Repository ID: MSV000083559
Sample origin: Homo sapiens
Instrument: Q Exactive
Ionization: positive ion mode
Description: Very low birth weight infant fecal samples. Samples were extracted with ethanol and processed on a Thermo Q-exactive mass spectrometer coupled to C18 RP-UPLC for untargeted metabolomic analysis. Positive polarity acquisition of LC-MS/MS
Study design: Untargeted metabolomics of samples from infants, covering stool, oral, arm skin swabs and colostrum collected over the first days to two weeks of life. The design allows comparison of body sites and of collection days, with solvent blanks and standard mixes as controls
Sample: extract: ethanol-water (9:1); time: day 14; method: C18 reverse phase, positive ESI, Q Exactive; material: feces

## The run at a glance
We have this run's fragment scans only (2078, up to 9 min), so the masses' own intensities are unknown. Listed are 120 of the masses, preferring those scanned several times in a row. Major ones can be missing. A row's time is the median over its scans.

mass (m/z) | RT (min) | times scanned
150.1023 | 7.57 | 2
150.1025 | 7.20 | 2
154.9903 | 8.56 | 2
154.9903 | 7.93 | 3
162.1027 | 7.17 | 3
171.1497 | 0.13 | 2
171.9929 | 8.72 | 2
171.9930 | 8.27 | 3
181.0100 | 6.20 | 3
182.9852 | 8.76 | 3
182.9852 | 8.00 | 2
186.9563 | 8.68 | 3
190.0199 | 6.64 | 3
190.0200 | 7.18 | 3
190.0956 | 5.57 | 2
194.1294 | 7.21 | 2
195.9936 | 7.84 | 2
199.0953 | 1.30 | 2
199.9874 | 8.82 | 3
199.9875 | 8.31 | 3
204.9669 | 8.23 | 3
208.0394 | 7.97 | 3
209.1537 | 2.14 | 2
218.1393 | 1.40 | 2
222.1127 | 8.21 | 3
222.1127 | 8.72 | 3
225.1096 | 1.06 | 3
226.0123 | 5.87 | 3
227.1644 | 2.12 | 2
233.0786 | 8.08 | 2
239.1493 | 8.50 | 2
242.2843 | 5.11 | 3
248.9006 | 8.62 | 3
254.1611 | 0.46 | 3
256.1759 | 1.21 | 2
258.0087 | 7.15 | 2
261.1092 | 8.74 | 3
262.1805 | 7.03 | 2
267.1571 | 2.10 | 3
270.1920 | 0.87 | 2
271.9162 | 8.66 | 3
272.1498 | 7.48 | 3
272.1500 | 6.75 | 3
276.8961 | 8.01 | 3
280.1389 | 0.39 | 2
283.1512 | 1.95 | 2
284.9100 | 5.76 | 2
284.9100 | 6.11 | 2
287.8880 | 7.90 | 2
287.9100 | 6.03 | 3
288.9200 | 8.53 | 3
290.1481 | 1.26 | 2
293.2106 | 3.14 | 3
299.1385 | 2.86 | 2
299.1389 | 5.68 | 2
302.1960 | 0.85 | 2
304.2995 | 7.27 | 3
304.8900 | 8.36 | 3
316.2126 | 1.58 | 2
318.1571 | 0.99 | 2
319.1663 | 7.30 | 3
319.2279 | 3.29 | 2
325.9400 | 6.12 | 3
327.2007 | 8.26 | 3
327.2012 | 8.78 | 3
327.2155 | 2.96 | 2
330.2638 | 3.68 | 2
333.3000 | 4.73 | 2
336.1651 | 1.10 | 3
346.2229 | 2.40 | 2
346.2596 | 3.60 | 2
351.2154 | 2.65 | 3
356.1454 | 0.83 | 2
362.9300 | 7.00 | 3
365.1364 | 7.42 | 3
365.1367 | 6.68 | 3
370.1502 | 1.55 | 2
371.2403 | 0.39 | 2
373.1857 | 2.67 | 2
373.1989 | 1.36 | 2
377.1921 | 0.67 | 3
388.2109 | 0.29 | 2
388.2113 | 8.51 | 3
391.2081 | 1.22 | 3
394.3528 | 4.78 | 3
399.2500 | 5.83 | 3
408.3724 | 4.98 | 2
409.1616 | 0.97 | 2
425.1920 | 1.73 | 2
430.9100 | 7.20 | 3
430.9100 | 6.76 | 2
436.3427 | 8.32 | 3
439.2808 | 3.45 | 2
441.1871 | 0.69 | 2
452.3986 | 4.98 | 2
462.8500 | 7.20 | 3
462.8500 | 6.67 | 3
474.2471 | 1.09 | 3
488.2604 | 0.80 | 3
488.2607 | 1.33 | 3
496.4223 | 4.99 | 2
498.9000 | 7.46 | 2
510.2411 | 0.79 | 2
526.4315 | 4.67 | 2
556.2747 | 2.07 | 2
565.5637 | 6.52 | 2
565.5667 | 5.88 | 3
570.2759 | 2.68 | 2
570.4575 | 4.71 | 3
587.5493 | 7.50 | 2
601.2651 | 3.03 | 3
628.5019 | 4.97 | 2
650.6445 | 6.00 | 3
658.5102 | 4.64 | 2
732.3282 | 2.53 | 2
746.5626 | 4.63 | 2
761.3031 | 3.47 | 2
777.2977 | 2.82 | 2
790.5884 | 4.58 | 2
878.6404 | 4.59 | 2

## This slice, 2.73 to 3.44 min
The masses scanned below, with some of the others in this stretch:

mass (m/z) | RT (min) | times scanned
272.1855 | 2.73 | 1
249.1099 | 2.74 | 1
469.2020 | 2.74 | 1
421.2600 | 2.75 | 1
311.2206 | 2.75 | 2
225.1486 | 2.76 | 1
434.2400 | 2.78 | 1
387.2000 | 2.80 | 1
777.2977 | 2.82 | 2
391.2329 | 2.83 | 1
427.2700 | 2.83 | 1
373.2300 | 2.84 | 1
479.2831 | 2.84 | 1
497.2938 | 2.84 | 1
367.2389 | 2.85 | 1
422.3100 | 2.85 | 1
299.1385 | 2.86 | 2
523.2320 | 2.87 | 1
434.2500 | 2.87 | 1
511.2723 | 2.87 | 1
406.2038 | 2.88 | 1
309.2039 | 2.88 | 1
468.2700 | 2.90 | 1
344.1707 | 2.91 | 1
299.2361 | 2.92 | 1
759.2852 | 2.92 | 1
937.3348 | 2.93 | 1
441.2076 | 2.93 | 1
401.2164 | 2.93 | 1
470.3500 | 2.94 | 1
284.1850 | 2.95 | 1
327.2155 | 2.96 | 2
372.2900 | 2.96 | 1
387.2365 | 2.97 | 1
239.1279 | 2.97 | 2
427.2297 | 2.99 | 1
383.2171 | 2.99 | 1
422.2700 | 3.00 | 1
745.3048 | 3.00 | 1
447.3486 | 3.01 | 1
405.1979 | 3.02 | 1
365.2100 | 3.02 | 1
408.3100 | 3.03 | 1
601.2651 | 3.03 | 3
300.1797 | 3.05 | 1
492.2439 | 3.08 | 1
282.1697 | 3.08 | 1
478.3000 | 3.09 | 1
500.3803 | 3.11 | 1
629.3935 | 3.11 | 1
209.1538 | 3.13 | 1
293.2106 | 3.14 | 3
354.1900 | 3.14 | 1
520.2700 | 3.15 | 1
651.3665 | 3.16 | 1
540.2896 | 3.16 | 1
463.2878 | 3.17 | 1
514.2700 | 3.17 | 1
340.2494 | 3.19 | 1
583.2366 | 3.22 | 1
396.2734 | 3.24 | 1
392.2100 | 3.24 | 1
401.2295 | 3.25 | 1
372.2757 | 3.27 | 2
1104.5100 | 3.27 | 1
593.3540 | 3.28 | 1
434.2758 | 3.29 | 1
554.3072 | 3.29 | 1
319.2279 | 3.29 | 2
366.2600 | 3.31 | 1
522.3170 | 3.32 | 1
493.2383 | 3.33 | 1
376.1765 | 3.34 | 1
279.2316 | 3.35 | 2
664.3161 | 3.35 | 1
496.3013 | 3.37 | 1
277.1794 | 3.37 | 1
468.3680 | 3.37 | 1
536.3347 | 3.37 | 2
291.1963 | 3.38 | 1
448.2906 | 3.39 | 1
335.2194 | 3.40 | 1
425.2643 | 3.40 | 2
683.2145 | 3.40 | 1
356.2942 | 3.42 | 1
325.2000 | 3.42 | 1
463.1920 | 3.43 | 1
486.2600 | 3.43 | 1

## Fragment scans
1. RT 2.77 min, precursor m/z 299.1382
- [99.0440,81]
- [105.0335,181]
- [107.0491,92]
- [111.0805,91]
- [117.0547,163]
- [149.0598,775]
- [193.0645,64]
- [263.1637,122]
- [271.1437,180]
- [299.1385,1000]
Best ion formula, uncertain: C17H19N2O3+. This scan alone may not settle the call.
Assigned peaks:
  m/z 299.1385 C17H19N2O3+ (precursor)
  m/z 271.1437 C16H19N2O2+ loss of CO
  m/z 193.0645 C14H9O+
  m/z 149.0598 C9H9O2+
  m/z 117.0547 C5H9O3+
  m/z 111.0805 C7H11O+
  m/z 107.0491 C7H7O+
  m/z 105.0335 C7H5O+
  m/z 99.0440 C5H7O2+

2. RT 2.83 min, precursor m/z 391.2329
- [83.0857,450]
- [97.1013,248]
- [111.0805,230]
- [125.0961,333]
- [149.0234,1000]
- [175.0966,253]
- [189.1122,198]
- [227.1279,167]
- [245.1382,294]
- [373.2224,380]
Best ion formula, uncertain: C19H35O8+.
Assigned peaks:
  m/z 373.2224 C19H33O7+ loss of H2O
  m/z 245.1382 C12H21O5+
  m/z 227.1279 C12H19O4+
  m/z 189.1122 C9H17O4+
  m/z 175.0966 C8H15O4+
  m/z 149.0234 C8H5O3+
  m/z 125.0961 C8H13O+
  m/z 111.0805 C7H11O+
  m/z 97.1013 C7H13+
  m/z 83.0857 C6H11+

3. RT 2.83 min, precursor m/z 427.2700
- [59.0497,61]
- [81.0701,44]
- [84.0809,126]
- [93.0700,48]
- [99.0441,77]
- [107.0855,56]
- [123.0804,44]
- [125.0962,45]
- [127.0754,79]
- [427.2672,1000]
Tentative formulas, best first: C24H35N4O3+ 0.11. By mass alone: 107.0855 C8H11+, 93.0700 C7H9+, 84.0809 C5H10N+, 81.0701 C6H9+, 59.0497 C3H7O+. Possible markers: 84.0809 (lysine or pipecolate immonium).

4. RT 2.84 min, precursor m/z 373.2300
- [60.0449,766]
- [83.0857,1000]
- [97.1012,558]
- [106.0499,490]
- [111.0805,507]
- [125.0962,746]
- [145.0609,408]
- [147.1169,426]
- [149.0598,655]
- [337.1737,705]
By mass alone: 147.1169 C11H15+, 145.0609 C5H9N2O3+, 106.0499 C3H8NO3+, 97.1012 C7H13+, 83.0857 C6H11+, 60.0449 C2H6NO+.

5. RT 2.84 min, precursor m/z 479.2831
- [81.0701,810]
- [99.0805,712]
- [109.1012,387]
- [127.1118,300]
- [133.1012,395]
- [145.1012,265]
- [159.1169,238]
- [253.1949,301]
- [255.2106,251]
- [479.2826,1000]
Best ion formula, uncertain: C27H43O5S+.
Assigned peaks:
  m/z 479.2826 C27H43O5S+ (precursor)
  m/z 255.2106 C19H27+
  m/z 253.1949 C19H25+
  m/z 159.1169 C12H15+
  m/z 145.1012 C11H13+
  m/z 133.1012 C10H13+
  m/z 127.1118 C8H15O+
  m/z 109.1012 C8H13+
  m/z 99.0805 C6H11O+
  m/z 81.0701 C6H9+

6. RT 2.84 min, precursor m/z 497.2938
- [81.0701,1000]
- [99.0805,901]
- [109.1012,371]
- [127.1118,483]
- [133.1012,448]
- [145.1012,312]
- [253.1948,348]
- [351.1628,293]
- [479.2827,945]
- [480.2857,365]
Tentative formulas, best first: C28H41N4O2S+ 0.08. Neutral losses: H2O to 479.2827. By mass alone: 145.1012 C11H13+, 133.1012 C10H13+, 109.1012 C8H13+, 81.0701 C6H9+.

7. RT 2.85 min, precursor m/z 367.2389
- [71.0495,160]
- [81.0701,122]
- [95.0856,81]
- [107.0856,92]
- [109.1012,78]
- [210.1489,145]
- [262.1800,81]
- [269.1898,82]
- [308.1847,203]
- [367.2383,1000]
By mass alone: 109.1012 C8H13+, 107.0856 C8H11+, 95.0856 C7H11+, 81.0701 C6H9+, 71.0495 C4H7O+.

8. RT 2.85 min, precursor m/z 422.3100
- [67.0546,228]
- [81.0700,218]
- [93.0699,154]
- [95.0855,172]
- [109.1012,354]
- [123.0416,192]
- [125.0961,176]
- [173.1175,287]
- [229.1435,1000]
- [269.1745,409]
Best ion formula, uncertain: C21H44NO7+. Another ion of the same compound would help confirm this.
Assigned peaks:
  m/z 229.1435 C12H21O4+
  m/z 173.1175 C9H17O3+
  m/z 125.0961 C8H13O+
  m/z 109.1012 C8H13+
  m/z 95.0855 C7H11+
  m/z 93.0699 C7H9+
  m/z 81.0700 C6H9+
  m/z 67.0546 C5H7+

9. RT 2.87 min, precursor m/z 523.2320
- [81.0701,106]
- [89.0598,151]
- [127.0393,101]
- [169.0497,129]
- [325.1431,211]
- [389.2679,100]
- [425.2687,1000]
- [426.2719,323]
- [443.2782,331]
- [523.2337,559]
By mass alone: 127.0393 C6H7O3+, 89.0598 C4H9O2+, 81.0701 C6H9+. Possible markers: 89.0598 (polyethylene glycol unit).

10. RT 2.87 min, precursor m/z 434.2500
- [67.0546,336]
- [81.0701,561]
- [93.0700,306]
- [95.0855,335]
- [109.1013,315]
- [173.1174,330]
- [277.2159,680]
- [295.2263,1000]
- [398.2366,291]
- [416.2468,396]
By mass alone: 109.1013 C8H13+, 95.0855 C7H11+, 93.0700 C7H9+, 81.0701 C6H9+, 67.0546 C5H7+.

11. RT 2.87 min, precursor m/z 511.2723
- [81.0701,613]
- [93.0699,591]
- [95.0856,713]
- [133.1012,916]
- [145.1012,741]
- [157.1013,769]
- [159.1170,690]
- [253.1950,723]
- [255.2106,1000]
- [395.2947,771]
C27H43O7S+; most likely C27H42O7S as [M+H]+. No structure assigned.
Assigned peaks:
  m/z 255.2106 C19H27+
  m/z 253.1950 C19H25+
  m/z 159.1170 C12H15+
  m/z 157.1013 C12H13+
  m/z 145.1012 C11H13+
  m/z 133.1012 C10H13+
  m/z 95.0856 C7H11+
  m/z 93.0699 C7H9+
  m/z 81.0701 C6H9+

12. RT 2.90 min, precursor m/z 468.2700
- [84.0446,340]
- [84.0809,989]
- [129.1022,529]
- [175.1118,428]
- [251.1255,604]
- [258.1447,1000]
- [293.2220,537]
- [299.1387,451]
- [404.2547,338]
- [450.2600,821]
Tentative formulas, best first: C23H38N3O7+ 0.63. Top candidate: [M+H]+ of C23H37N3O7. If C23H38N3O7+: assigned product ions: 450.2600 C23H36N3O6+, 404.2547 C22H34N3O4+, 293.2220 C17H29N2O2+, 258.1447 C11H20N3O4+, 175.1118 C12H15O+, 129.1022 C6H13N2O+, 84.0809 C5H10N+, 84.0446 C4H6NO+. Neutral losses: H2O to 450.2600, CH2O2 + H2O to 404.2547.

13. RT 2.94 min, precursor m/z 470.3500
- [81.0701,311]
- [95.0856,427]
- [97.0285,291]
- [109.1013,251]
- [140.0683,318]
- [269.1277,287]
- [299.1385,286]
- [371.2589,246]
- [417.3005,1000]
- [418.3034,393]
By mass alone: 109.1013 C8H13+, 95.0856 C7H11+, 81.0701 C6H9+.

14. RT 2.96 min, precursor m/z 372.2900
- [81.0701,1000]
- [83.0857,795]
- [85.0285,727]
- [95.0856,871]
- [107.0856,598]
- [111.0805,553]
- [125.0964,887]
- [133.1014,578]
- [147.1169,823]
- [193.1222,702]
Best ion formula, uncertain: C24H38NO2+.
Assigned peaks:
  m/z 193.1222 C12H17O2+
  m/z 147.1169 C11H15+
  m/z 133.1014 C10H13+
  m/z 125.0964 C8H13O+
  m/z 111.0805 C7H11O+
  m/z 107.0856 C8H11+
  m/z 95.0856 C7H11+
  m/z 85.0285 C4H5O2+
  m/z 83.0857 C6H11+
  m/z 81.0701 C6H9+

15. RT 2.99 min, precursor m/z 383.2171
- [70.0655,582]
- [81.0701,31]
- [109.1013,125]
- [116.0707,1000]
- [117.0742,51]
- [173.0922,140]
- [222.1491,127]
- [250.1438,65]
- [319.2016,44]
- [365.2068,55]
Best ion formula, uncertain: C19H31N2O6+.
Assigned peaks:
  m/z 365.2068 C19H29N2O5+ loss of H2O
  m/z 319.2016 C18H27N2O3+ loss of CH2O2 + H2O
  m/z 250.1438 C14H20NO3+
  m/z 222.1491 C13H20NO2+
  m/z 173.0922 C7H13N2O3+
  m/z 116.0707 C5H10NO2+
  m/z 109.1013 C8H13+
  m/z 70.0655 C4H8N+

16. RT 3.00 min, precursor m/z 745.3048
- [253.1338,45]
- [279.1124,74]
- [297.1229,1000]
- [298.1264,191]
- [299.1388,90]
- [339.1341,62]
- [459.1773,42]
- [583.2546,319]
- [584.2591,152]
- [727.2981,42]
Best ion formula, uncertain: C39H45N4O11+.
Assigned peaks:
  m/z 727.2981 C39H43N4O10+ loss of H2O
  m/z 459.1773 C23H27N2O8+
  m/z 339.1341 C19H19N2O4+
  m/z 299.1388 C17H19N2O3+
  m/z 297.1229 C17H17N2O3+
  m/z 279.1124 C17H15N2O2+
  m/z 253.1338 C16H17N2O+

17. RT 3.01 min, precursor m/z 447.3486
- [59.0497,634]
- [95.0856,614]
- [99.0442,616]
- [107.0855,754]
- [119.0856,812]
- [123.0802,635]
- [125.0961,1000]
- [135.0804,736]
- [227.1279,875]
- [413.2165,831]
By mass alone: 119.0856 C9H11+, 107.0855 C8H11+, 95.0856 C7H11+, 59.0497 C3H7O+.

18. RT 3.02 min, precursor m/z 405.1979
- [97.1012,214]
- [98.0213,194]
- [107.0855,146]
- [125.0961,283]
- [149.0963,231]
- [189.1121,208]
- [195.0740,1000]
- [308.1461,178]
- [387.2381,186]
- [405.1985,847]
By mass alone: 107.0855 C8H11+, 97.1012 C7H13+.

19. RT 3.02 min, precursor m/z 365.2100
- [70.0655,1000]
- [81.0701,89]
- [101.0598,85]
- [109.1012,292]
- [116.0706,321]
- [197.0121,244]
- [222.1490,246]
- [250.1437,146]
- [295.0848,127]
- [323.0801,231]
C19H29N2O5+; most likely C19H28N2O5 as [M+H]+. No structure assigned.
Assigned peaks:
  m/z 250.1437 C14H20NO3+
  m/z 222.1490 C13H20NO2+
  m/z 116.0706 C5H10NO2+
  m/z 109.1012 C8H13+
  m/z 101.0598 C5H9O2+
  m/z 81.0701 C6H9+
  m/z 70.0655 C4H8N+

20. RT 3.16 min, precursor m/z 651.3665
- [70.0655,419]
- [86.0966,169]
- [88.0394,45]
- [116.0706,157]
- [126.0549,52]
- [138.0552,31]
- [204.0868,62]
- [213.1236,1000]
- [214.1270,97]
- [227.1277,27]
By mass alone: 116.0706 C5H10NO2+, 86.0966 C5H12N+, 70.0655 C4H8N+. Possible markers: 86.0966 (leucine or isoleucine immonium), 70.0655 (proline immonium).

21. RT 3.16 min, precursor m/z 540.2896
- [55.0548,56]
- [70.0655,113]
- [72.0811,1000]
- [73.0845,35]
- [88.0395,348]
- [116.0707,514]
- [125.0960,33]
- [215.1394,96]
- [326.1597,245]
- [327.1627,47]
By mass alone: 116.0707 C5H10NO2+, 88.0395 C3H6NO2+, 72.0811 C4H10N+, 70.0655 C4H8N+, 55.0548 C4H7+.

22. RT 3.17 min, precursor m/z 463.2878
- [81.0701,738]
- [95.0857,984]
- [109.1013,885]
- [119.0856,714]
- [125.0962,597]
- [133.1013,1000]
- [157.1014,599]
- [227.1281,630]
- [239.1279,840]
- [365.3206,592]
Tentative formulas, best first: C27H43O4S+ 0.51; C23H43O9+ 0.08. If C27H43O4S+: assigned product ions: 365.3206 C27H41+, 239.1279 C13H19O4+, 227.1281 C12H19O4+, 157.1014 C12H13+, 133.1013 C10H13+, 125.0962 C8H13O+, 119.0856 C9H11+, 109.1013 C8H13+, 95.0857 C7H11+, 81.0701 C6H9+.

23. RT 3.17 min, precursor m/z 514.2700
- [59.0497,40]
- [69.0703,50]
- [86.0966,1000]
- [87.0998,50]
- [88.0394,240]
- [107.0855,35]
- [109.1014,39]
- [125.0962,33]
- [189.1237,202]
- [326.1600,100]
Tentative formulas, best first: C31H36N3O4+ 0.11. By mass alone: 88.0394 C3H6NO2+, 86.0966 C5H12N+, 69.0703 C5H9+. Possible markers: 86.0966 (leucine or isoleucine immonium).

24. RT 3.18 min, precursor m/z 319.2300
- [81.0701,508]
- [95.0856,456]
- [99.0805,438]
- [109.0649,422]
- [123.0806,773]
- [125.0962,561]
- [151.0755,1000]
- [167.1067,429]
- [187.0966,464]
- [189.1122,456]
Tentative formulas, best first: C17H35O3S+ 0.13. By mass alone: 95.0856 C7H11+, 81.0701 C6H9+.

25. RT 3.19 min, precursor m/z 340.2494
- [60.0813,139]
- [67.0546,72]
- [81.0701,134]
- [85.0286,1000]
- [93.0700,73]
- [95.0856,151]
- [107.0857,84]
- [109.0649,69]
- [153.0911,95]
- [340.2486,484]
Probably CAR 12:2, C19H33NO4, as [M+H]+.
Assigned peaks:
  m/z 340.2486 C19H34NO4+ (precursor)
  m/z 153.0911 C9H13O2+
  m/z 109.0649 C7H9O+
  m/z 107.0857 C8H11+
  m/z 95.0856 C7H11+
  m/z 93.0700 C7H9+
  m/z 85.0286 C4H5O2+
  m/z 81.0701 C6H9+
  m/z 67.0546 C5H7+
  m/z 60.0813 C3H10N+

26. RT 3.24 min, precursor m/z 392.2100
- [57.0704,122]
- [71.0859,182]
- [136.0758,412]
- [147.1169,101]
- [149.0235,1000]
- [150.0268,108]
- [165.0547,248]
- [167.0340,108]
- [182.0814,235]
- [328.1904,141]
Tentative formulas, best first: C18H34NO6S+ 0.51. Top candidate: [M+H]+ of C18H33NO6S. If C18H34NO6S+: peaks explained: 182.0814 C9H12NO3+, 167.0340 C8H7O4+, 165.0547 C9H9O3+, 149.0235 C8H5O3+, 147.1169 C11H15+, 136.0758 C8H10NO+, 71.0859 C5H11+, 57.0704 C4H9+.

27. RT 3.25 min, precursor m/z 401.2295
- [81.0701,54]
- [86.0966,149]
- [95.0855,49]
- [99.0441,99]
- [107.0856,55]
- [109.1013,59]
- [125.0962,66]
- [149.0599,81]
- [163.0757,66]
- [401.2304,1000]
Tentative formulas, best first: C19H33N2O7+ 0.12. By mass alone: 109.1013 C8H13+, 107.0856 C8H11+, 95.0855 C7H11+, 86.0966 C5H12N+, 81.0701 C6H9+. Possible markers: 86.0966 (leucine or isoleucine immonium).

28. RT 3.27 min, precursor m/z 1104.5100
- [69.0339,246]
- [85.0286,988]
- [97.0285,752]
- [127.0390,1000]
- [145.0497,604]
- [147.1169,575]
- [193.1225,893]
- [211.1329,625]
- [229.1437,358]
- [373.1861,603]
By mass alone: 147.1169 C11H15+, 85.0286 C4H5O2+, 69.0339 C4H5O+.

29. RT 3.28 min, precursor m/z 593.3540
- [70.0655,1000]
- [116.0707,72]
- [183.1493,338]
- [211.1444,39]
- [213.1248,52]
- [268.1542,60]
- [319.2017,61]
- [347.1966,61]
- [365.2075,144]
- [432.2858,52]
C30H49N4O8+; most likely C30H48N4O8 as [M+H]+. No structure assigned.
Assigned peaks:
  m/z 432.2858 C24H38N3O4+
  m/z 365.2075 C19H29N2O5+
  m/z 347.1966 C19H27N2O4+
  m/z 319.2017 C18H27N2O3+
  m/z 268.1542 C14H22NO4+
  m/z 213.1248 C10H17N2O3+
  m/z 183.1493 C10H19N2O+
  m/z 116.0707 C5H10NO2+
  m/z 70.0655 C4H8N+

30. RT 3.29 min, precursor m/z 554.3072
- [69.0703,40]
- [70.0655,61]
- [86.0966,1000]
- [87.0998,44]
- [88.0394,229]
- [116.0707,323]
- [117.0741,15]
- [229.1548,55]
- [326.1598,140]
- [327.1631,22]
Tentative formulas, best first: C27H44N3O9+ 0.12. By mass alone: 116.0707 C5H10NO2+, 88.0394 C3H6NO2+, 86.0966 C5H12N+, 70.0655 C4H8N+. Possible markers: 86.0966 (leucine or isoleucine immonium).

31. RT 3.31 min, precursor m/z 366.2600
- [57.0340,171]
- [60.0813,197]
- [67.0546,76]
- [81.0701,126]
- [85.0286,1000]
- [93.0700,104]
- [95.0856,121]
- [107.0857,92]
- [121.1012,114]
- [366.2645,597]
Tentative formulas, best first: C16H36N3O6+ 0.20. By mass alone: 121.1012 C9H13+, 107.0857 C8H11+, 95.0856 C7H11+, 93.0700 C7H9+, 85.0286 C4H5O2+, 81.0701 C6H9+, 67.0546 C5H7+, 60.0813 C3H10N+, 57.0340 C3H5O+. Possible markers: 85.0286 (the acylcarnitine marker).

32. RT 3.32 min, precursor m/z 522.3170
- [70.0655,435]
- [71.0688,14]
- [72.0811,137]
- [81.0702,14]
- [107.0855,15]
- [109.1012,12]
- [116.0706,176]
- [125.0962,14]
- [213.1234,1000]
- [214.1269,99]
Tentative formulas, best first: C27H44N3O7+ 0.22. By mass alone: 116.0706 C5H10NO2+, 72.0811 C4H10N+, 70.0655 C4H8N+. Possible markers: 70.0655 (proline immonium).

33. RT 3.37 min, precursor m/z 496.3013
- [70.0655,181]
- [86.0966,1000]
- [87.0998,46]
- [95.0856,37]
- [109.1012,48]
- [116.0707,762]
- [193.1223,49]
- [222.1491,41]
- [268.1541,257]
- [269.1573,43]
Best ion formula, uncertain: C25H42N3O7+.
Assigned peaks:
  m/z 268.1541 C14H22NO4+
  m/z 222.1491 C13H20NO2+
  m/z 193.1223 C12H17O2+
  m/z 116.0707 C5H10NO2+
  m/z 109.1012 C8H13+
  m/z 86.0966 C5H12N+
  m/z 70.0655 C4H8N+

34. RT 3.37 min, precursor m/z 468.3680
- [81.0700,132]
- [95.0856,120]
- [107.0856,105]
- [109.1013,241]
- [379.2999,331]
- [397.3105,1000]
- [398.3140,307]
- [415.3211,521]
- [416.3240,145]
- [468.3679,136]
[M+NH4]+ of C27H46O5. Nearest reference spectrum trihydroxycholestanoic acid, CC(CCCC(C)C1CCC2C3C(O)CC4CC(O)CCC4(C)C3CC(O)C12C)C(=O)O; the fit is partial, so an isomer is as likely.
Assigned peaks:
  m/z 468.3679 C27H50NO5+ (precursor)
  m/z 415.3211 C27H43O3+ loss of 2 H2O + NH3
  m/z 397.3105 C27H41O2+
  m/z 379.2999 C27H39O+
  m/z 109.1013 C8H13+
  m/z 107.0856 C8H11+
  m/z 95.0856 C7H11+
  m/z 81.0700 C6H9+

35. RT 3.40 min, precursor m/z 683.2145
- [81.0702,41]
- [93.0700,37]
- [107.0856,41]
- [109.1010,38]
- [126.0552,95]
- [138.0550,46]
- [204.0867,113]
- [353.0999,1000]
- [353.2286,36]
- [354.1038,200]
Best ion formula, uncertain: C36H36NaO12+. This scan alone may not settle the call.
Assigned peaks:
  m/z 353.0999 C18H18NaO6+
  m/z 107.0856 C8H11+
  m/z 81.0702 C6H9+

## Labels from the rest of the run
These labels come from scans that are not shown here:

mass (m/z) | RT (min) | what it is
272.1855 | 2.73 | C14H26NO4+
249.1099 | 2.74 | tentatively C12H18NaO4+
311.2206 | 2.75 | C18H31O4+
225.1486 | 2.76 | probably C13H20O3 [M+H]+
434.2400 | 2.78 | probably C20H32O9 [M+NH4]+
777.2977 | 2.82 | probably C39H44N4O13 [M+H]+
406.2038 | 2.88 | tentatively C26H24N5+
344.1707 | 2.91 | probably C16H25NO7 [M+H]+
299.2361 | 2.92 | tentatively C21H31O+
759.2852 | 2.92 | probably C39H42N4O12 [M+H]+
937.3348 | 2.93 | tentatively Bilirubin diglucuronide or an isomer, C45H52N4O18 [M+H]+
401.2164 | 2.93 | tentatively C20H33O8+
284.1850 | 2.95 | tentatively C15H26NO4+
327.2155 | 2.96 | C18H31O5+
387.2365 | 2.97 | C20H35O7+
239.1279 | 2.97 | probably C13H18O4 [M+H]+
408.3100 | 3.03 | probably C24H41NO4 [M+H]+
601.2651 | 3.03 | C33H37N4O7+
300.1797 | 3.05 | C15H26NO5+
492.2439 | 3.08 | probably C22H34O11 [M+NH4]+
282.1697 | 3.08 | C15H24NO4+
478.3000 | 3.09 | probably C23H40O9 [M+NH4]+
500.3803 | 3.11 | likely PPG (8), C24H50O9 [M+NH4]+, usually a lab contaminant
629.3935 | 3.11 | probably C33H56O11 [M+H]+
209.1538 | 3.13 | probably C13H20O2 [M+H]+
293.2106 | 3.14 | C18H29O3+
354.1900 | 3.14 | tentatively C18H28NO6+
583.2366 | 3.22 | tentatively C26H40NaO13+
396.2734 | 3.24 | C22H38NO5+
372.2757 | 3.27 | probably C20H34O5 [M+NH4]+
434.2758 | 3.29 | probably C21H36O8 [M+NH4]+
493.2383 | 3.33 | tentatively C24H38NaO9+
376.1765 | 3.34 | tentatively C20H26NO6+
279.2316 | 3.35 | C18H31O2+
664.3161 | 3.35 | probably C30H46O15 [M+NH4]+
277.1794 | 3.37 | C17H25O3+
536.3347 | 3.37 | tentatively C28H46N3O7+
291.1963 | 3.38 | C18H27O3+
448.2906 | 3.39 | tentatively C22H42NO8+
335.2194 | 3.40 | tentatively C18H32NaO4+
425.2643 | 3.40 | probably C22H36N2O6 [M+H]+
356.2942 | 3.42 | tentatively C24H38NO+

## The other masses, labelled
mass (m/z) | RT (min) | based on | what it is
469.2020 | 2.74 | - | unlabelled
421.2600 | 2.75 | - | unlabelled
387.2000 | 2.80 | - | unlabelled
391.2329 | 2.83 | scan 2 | tentatively C19H35O8+
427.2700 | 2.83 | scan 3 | unlabelled
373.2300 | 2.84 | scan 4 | unlabelled
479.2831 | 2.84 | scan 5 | tentatively C27H43O5S+
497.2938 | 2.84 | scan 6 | unlabelled
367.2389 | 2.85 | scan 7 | unlabelled
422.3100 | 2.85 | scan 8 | tentatively C21H44NO7+
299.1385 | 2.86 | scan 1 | tentatively C17H19N2O3+
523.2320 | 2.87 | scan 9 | unlabelled
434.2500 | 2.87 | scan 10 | unlabelled
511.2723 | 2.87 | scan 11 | probably C27H42O7S [M+H]+
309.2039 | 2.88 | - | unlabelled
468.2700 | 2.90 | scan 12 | unlabelled
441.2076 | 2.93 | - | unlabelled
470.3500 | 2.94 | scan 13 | unlabelled
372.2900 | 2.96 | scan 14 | tentatively C24H38NO2+
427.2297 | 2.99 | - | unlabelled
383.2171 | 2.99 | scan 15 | tentatively C19H31N2O6+
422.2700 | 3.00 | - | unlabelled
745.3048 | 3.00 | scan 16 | tentatively C39H45N4O11+
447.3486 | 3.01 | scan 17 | unlabelled
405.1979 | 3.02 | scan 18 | unlabelled
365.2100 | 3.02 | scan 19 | probably C19H28N2O5 [M+H]+
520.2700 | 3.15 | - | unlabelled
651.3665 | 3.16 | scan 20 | unlabelled
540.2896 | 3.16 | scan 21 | unlabelled
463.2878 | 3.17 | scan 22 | unlabelled
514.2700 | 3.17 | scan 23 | unlabelled
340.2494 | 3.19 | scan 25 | likely CAR 12:2, C19H33NO4 [M+H]+
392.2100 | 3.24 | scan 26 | unlabelled
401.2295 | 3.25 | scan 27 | unlabelled
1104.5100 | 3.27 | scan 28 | unlabelled
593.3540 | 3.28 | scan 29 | probably C30H48N4O8 [M+H]+
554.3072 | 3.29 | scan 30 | unlabelled
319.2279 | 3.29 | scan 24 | unlabelled
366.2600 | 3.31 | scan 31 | unlabelled
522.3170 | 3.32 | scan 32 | unlabelled
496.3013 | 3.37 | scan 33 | tentatively C25H42N3O7+
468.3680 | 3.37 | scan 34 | tentatively trihydroxycholestanoic acid or an isomer, C27H46O5 [M+NH4]+
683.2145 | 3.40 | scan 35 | tentatively C36H36NaO12+
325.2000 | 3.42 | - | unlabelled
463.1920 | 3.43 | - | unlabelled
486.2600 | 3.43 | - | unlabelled